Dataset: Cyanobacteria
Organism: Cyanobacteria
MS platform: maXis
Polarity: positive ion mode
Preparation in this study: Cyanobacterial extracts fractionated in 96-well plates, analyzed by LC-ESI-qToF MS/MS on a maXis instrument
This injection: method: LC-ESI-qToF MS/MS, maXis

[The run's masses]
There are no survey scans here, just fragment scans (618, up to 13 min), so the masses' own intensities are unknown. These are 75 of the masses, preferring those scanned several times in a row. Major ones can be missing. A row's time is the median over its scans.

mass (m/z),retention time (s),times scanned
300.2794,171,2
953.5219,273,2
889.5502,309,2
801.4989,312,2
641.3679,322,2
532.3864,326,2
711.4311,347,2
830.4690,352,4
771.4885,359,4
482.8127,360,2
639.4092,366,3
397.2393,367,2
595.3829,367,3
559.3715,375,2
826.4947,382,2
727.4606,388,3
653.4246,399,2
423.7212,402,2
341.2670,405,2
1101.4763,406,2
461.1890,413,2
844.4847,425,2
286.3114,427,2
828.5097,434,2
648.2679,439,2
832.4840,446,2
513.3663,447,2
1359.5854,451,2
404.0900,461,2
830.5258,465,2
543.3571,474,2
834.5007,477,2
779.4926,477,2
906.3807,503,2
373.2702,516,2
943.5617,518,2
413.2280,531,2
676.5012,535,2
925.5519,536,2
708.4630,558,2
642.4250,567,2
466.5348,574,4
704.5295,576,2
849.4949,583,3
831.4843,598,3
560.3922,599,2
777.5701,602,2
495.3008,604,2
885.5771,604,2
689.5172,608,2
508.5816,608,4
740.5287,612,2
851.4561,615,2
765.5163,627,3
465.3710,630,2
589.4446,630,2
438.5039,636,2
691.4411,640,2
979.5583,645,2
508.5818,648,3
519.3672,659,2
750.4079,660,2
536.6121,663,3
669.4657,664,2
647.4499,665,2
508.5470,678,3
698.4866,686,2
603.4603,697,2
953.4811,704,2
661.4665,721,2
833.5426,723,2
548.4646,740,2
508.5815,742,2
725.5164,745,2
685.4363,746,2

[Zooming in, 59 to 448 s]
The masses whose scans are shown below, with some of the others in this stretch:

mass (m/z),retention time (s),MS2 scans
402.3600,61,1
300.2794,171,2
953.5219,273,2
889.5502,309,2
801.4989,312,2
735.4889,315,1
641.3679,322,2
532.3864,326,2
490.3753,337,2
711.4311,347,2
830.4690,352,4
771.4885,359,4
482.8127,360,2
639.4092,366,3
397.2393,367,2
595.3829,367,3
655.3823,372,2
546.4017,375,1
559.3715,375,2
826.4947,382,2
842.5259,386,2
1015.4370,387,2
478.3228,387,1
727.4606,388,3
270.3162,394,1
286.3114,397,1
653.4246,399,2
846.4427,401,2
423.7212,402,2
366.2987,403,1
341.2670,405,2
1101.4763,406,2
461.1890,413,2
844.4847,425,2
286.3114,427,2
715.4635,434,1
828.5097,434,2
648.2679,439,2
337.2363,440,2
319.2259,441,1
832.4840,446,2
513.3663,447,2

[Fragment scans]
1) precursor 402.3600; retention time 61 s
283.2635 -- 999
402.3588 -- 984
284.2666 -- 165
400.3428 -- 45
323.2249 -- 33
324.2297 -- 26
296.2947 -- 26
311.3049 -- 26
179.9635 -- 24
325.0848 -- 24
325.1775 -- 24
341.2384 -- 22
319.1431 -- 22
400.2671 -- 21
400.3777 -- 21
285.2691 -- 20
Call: Ion formula probably C23H48NO4+. This scan alone may not settle the call. (p = 0.72).
Assigned peaks: 283.2635 = C18H35O2+; 402.3588 = C23H48NO4+ precursor
Candidates, with the chance of each: 2-hexadecanoyloxyethyl-bis(2-hydroxyethyl)-methylazanium, CCCCCCCCCCCCCCCC(=O)OCC[N+](C)(CCO)CCO as [M]+, p=0.31; 2-[2-[2-(methylamino)ethoxy]ethoxy]ethyl hexadecanoate, CCCCCCCCCCCCCCCC(=O)OCCOCCOCCNC as [M+H]+, p=0.04; none of these, p=0.65

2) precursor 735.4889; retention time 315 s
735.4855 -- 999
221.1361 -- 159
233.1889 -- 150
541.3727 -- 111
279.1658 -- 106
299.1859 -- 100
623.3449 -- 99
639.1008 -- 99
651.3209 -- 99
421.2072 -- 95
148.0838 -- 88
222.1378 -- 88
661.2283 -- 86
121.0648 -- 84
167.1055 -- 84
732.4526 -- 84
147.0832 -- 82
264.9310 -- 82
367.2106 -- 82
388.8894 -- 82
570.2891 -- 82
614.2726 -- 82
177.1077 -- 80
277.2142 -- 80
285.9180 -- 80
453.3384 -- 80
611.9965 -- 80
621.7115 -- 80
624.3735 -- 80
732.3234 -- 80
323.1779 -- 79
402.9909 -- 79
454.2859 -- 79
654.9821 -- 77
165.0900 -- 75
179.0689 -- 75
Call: Ion formula probably C38H71O13+.

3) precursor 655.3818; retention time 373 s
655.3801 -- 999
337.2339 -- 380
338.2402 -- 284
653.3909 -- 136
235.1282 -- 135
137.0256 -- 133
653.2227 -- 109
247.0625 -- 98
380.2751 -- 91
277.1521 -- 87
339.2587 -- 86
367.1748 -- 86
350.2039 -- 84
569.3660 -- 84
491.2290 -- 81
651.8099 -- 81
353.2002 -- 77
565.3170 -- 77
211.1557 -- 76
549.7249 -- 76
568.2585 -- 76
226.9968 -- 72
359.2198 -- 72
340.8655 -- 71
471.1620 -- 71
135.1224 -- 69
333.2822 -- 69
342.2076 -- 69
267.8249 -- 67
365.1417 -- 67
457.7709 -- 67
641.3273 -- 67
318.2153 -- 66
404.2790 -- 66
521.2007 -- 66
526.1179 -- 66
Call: Ion formula probably C33H60KO10+. Another ion of the same compound would help confirm this.

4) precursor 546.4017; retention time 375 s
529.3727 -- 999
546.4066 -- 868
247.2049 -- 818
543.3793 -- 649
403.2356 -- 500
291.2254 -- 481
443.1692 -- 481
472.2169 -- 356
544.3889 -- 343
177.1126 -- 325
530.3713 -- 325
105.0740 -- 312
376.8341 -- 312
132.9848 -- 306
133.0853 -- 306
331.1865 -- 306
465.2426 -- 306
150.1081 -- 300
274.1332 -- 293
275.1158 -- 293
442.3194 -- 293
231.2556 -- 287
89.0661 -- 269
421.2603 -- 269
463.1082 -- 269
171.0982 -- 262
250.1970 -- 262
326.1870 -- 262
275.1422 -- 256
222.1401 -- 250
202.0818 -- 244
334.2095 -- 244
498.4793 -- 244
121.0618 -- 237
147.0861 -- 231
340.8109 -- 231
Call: Ion formula probably C29H56NO8+.

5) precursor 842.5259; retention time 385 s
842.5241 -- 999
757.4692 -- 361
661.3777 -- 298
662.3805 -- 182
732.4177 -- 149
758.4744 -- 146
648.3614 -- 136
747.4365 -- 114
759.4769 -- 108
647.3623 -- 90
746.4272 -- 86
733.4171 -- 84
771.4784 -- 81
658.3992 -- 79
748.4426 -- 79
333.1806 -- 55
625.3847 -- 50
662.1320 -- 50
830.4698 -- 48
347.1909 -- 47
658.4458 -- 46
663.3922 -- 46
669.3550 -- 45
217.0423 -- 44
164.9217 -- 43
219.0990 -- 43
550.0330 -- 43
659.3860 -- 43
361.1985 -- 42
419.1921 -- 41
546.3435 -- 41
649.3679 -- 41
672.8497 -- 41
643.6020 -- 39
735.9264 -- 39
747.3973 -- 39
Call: Ion C43H73N5NaO10+, likely [M+Na]+ of C43H73N5O10; structure open. This scan alone may not settle the call. (p = 0.73).
Assigned peaks: 669.3550 = C36H54NaO10+; 842.5241 = C43H73N5NaO10+ precursor
Candidates for C43H73N5O10 [M+Na]+, with the chance of each: CCC=C(C)C1OC(=O)C(C)N(C)C(=O)C(C(C)C)NC(=O)CN(C)C(=O)C(CC(C)C)N(C)C(=O)C(C(C)C)NC(=O)C(C(C)C)OC(=O)C(C)=CCC(O)C1C, p=0.31; Aurilide C, CCC=C(C)C1OC(=O)C(C)N(C)C(=O)C(C(C)C)N=C(O)CN(C)C(=O)C(C(C)CC)N(C)C(=O)C(C(C)C)N=C(O)C(C(C)C)OC(=O)C(C)=CCC(O)C1C, p=0.17; none of these, p=0.52

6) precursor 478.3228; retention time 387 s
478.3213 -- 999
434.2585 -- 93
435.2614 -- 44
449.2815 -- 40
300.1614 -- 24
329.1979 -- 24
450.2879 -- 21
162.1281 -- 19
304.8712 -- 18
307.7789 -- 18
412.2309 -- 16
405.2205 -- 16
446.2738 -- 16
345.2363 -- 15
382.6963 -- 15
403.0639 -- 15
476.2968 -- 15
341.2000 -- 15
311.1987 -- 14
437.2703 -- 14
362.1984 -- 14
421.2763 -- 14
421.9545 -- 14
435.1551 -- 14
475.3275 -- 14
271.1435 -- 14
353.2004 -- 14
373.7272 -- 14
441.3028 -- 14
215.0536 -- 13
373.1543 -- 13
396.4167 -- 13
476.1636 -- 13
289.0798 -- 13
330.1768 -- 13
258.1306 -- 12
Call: Ion formula probably C33H40N3+. (p = 0.69).
Assigned peaks: 162.1281 = C11H16N+; 258.1306 = C19H16N+; 329.1979 = C23H25N2+; 341.2000 = C24H25N2+; 345.2363 = C24H29N2+; 353.2004 = C25H25N2+; 434.2585 = C30H32N3+; 450.2879 = C31H36N3+; 478.3213 = C33H40N3+ precursor
Candidates, with the chance of each: CCN=C1C=CC(=C(c2ccc(N(CC)CC)cc2)c2ccc(N(CC)CC)cc2)c2ccccc21 as [M+H]+, p=0.38; cascade blue, CCNc1cc(C(=C2C=CC(=[N+](CC)CC)C=C2)c2ccc(N(CC)CC)cc2)cc2ccccc12 as [M]+, p=0.06; none of these, p=0.56

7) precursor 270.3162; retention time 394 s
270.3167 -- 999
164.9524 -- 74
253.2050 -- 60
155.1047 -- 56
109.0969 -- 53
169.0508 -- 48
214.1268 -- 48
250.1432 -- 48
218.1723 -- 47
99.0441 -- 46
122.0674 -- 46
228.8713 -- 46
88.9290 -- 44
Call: Ion formula probably C18H40N+. This scan alone may not settle the call.

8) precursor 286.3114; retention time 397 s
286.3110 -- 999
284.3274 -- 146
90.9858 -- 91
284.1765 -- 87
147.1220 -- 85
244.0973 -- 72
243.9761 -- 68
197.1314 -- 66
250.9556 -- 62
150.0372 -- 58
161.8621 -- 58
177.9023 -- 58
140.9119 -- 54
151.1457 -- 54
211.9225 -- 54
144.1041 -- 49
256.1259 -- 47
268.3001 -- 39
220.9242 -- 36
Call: Ion formula probably C18H40NO+. This scan alone may not settle the call.

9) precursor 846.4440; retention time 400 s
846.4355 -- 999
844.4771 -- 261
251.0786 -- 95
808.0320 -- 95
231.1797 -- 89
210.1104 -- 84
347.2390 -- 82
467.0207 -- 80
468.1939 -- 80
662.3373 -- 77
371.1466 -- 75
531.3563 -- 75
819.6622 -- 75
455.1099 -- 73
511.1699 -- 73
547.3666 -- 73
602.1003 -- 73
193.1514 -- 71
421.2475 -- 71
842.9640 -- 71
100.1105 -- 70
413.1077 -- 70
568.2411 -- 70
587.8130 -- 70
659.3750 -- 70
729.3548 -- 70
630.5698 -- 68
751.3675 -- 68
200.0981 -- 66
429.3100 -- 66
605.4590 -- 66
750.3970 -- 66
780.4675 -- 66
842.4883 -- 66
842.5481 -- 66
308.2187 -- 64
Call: Ion C44H65KN5O9+, likely [M+K]+ of C44H65N5O9; structure open. (p = 0.85). Likely class: Peptidomimetics. Another ion of the same compound would help confirm this.
Assigned peaks: 100.1105 = C6H14N+; 231.1797 = C10H23N4O2+; 467.0207 = C18H12KN4O9+; 846.4355 = C44H65KN5O9+ precursor

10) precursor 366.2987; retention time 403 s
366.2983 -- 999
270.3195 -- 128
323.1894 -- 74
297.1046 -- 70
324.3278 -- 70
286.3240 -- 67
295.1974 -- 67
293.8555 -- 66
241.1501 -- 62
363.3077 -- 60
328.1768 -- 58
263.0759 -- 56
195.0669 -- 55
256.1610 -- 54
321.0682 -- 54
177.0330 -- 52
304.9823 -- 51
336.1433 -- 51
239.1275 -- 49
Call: Ion formula probably C20H41NNaO3+. Another ion of the same compound would help confirm this.

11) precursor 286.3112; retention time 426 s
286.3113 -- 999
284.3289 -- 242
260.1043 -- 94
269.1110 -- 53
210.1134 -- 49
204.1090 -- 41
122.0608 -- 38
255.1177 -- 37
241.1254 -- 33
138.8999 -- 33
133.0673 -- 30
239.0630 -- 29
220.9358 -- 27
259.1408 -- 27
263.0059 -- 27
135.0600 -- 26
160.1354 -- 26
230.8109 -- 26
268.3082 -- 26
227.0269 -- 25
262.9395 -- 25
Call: The ion is C18H40NO+. This scan alone may not settle the call.

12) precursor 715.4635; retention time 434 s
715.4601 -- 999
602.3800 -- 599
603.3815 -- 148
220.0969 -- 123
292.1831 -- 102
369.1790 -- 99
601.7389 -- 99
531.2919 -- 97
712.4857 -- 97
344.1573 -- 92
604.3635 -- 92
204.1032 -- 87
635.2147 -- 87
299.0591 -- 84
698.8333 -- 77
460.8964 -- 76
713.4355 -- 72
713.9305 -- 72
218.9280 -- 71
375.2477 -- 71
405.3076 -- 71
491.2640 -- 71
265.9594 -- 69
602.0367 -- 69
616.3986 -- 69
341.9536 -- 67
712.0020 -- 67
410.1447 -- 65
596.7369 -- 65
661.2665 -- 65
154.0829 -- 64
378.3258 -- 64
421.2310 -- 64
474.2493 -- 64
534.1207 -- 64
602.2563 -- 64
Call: Ion C37H64N4NaO8+, likely [M+Na]+ of C37H64N4O8; structure open. This scan alone may not settle the call. (p = 0.74).
Assigned peaks: 204.1032 = C12H14NO2+; 715.4601 = C37H64N4NaO8+ precursor
Candidates for C37H64N4O8 [M+Na]+, with the chance of each: CCCCCCC1OC(=O)C(C(C)C)N(C)C(=O)C2CCCN2C(=O)C(C(C)C)OC(=O)C(C(C)C)N(C)C(=O)C(C(C)C)NC(=O)C1C (in silico), p=0.04; Veraguamide I, (rel)-, CCCCCC1OC(=O)C(C(C)C)N(C)C(=O)C2CCCN2C(=O)C(C(C)CC)OC(=O)C(C(C)C)N(C)C(=O)C(C(C)C)N=C(O)C1C, p=0.04; CCCCCC1OC(=O)C(C(C)C)N(C)C(=O)C2CCCN2C(=O)C(C(C)C)OC(=O)C(C(C)CC)N(C)C(=O)C(C(C)C)NC(=O)C1C (in silico), p=0.03; none of these, p=0.89

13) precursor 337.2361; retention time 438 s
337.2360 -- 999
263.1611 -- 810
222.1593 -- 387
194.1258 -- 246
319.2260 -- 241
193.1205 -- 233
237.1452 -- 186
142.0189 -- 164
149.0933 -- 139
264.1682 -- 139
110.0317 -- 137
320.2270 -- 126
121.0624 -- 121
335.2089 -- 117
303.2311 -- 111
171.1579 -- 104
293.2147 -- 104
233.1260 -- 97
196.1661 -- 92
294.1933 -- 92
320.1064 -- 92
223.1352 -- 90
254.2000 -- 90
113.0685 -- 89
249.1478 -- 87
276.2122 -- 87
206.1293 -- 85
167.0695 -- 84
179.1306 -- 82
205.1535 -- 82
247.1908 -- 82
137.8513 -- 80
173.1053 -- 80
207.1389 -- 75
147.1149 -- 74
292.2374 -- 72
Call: Ion formula probably C20H33O4+. This scan alone may not settle the call.

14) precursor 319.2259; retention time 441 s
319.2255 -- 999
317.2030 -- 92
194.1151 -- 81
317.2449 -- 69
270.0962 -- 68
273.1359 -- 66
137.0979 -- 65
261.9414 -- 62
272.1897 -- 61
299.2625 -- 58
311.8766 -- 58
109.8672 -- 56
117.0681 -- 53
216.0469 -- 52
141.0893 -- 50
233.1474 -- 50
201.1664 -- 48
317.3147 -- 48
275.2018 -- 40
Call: Ion formula probably C20H31O3+. This scan alone may not settle the call.

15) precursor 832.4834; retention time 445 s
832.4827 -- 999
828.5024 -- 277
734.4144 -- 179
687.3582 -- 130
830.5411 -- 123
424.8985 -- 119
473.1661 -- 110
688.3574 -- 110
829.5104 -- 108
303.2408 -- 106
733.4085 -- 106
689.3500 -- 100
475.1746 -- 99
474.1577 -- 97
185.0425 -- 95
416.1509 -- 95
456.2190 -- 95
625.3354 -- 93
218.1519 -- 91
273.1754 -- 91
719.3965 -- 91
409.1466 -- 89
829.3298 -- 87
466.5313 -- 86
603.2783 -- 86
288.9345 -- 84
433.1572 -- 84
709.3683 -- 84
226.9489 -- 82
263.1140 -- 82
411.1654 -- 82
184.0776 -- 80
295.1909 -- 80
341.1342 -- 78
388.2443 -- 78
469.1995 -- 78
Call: Ion formula probably C44H67N5NaO9+. This scan alone may not settle the call. (p = 0.72).
Assigned peaks: 184.0776 = C12H10NO+; 273.1754 = C11H26N2NaO4+; 603.2783 = C31H40N4NaO7+; 832.4827 = C44H67N5NaO9+ precursor
Candidates for C44H67N5O9 [M+Na]+, with the chance of each: Pitipeptolide B, C=CCCCC1OC(=O)CNC(=O)C(C(C)CC)NC(=O)C2CCCN2C(=O)C(C(C)CC)OC(=O)C(Cc2ccccc2)N(C)C(=O)C(C(C)C)NC(=O)C1(C)C, p=0.24; none of these, p=0.76

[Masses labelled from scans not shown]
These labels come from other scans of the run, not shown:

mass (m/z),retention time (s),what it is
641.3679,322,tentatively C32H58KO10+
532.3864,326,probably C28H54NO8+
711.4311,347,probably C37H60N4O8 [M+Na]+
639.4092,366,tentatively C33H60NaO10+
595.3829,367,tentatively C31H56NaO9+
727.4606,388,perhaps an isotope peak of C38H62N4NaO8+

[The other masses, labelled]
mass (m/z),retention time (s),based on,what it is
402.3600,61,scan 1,tentatively C23H48NO4+
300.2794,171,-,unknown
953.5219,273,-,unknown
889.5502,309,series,"likely a PEG-type polymer or detergent, one of a series with steps of C2H4O"
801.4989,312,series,"likely a PEG-type polymer or detergent, one of a series with steps of C2H4O"
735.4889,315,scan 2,tentatively C38H71O13+
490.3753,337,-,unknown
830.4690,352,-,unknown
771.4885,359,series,"likely a PEG-type polymer or detergent, one of a series with steps of C2H4O"
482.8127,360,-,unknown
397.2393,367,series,"likely a PEG-type polymer or detergent, one of a series with steps of C2H4O"
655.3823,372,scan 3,tentatively C33H60KO10+
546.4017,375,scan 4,tentatively C29H56NO8+
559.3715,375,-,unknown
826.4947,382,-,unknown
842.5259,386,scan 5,probably C43H73N5O10 [M+Na]+
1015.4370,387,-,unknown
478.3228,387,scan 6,tentatively C33H40N3+
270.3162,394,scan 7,tentatively C18H40N+
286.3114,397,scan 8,tentatively C18H40NO+
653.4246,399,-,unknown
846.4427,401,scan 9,probably C44H65N5O9 [M+K]+
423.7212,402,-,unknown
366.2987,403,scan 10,tentatively C20H41NNaO3+
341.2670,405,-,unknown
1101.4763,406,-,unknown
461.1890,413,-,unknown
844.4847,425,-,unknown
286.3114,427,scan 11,probably C18H40NO+
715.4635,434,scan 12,probably C37H64N4O8 [M+Na]+
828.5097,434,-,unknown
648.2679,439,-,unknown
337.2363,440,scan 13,tentatively C20H33O4+
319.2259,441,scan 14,tentatively C20H31O3+
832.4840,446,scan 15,tentatively C44H67N5NaO9+
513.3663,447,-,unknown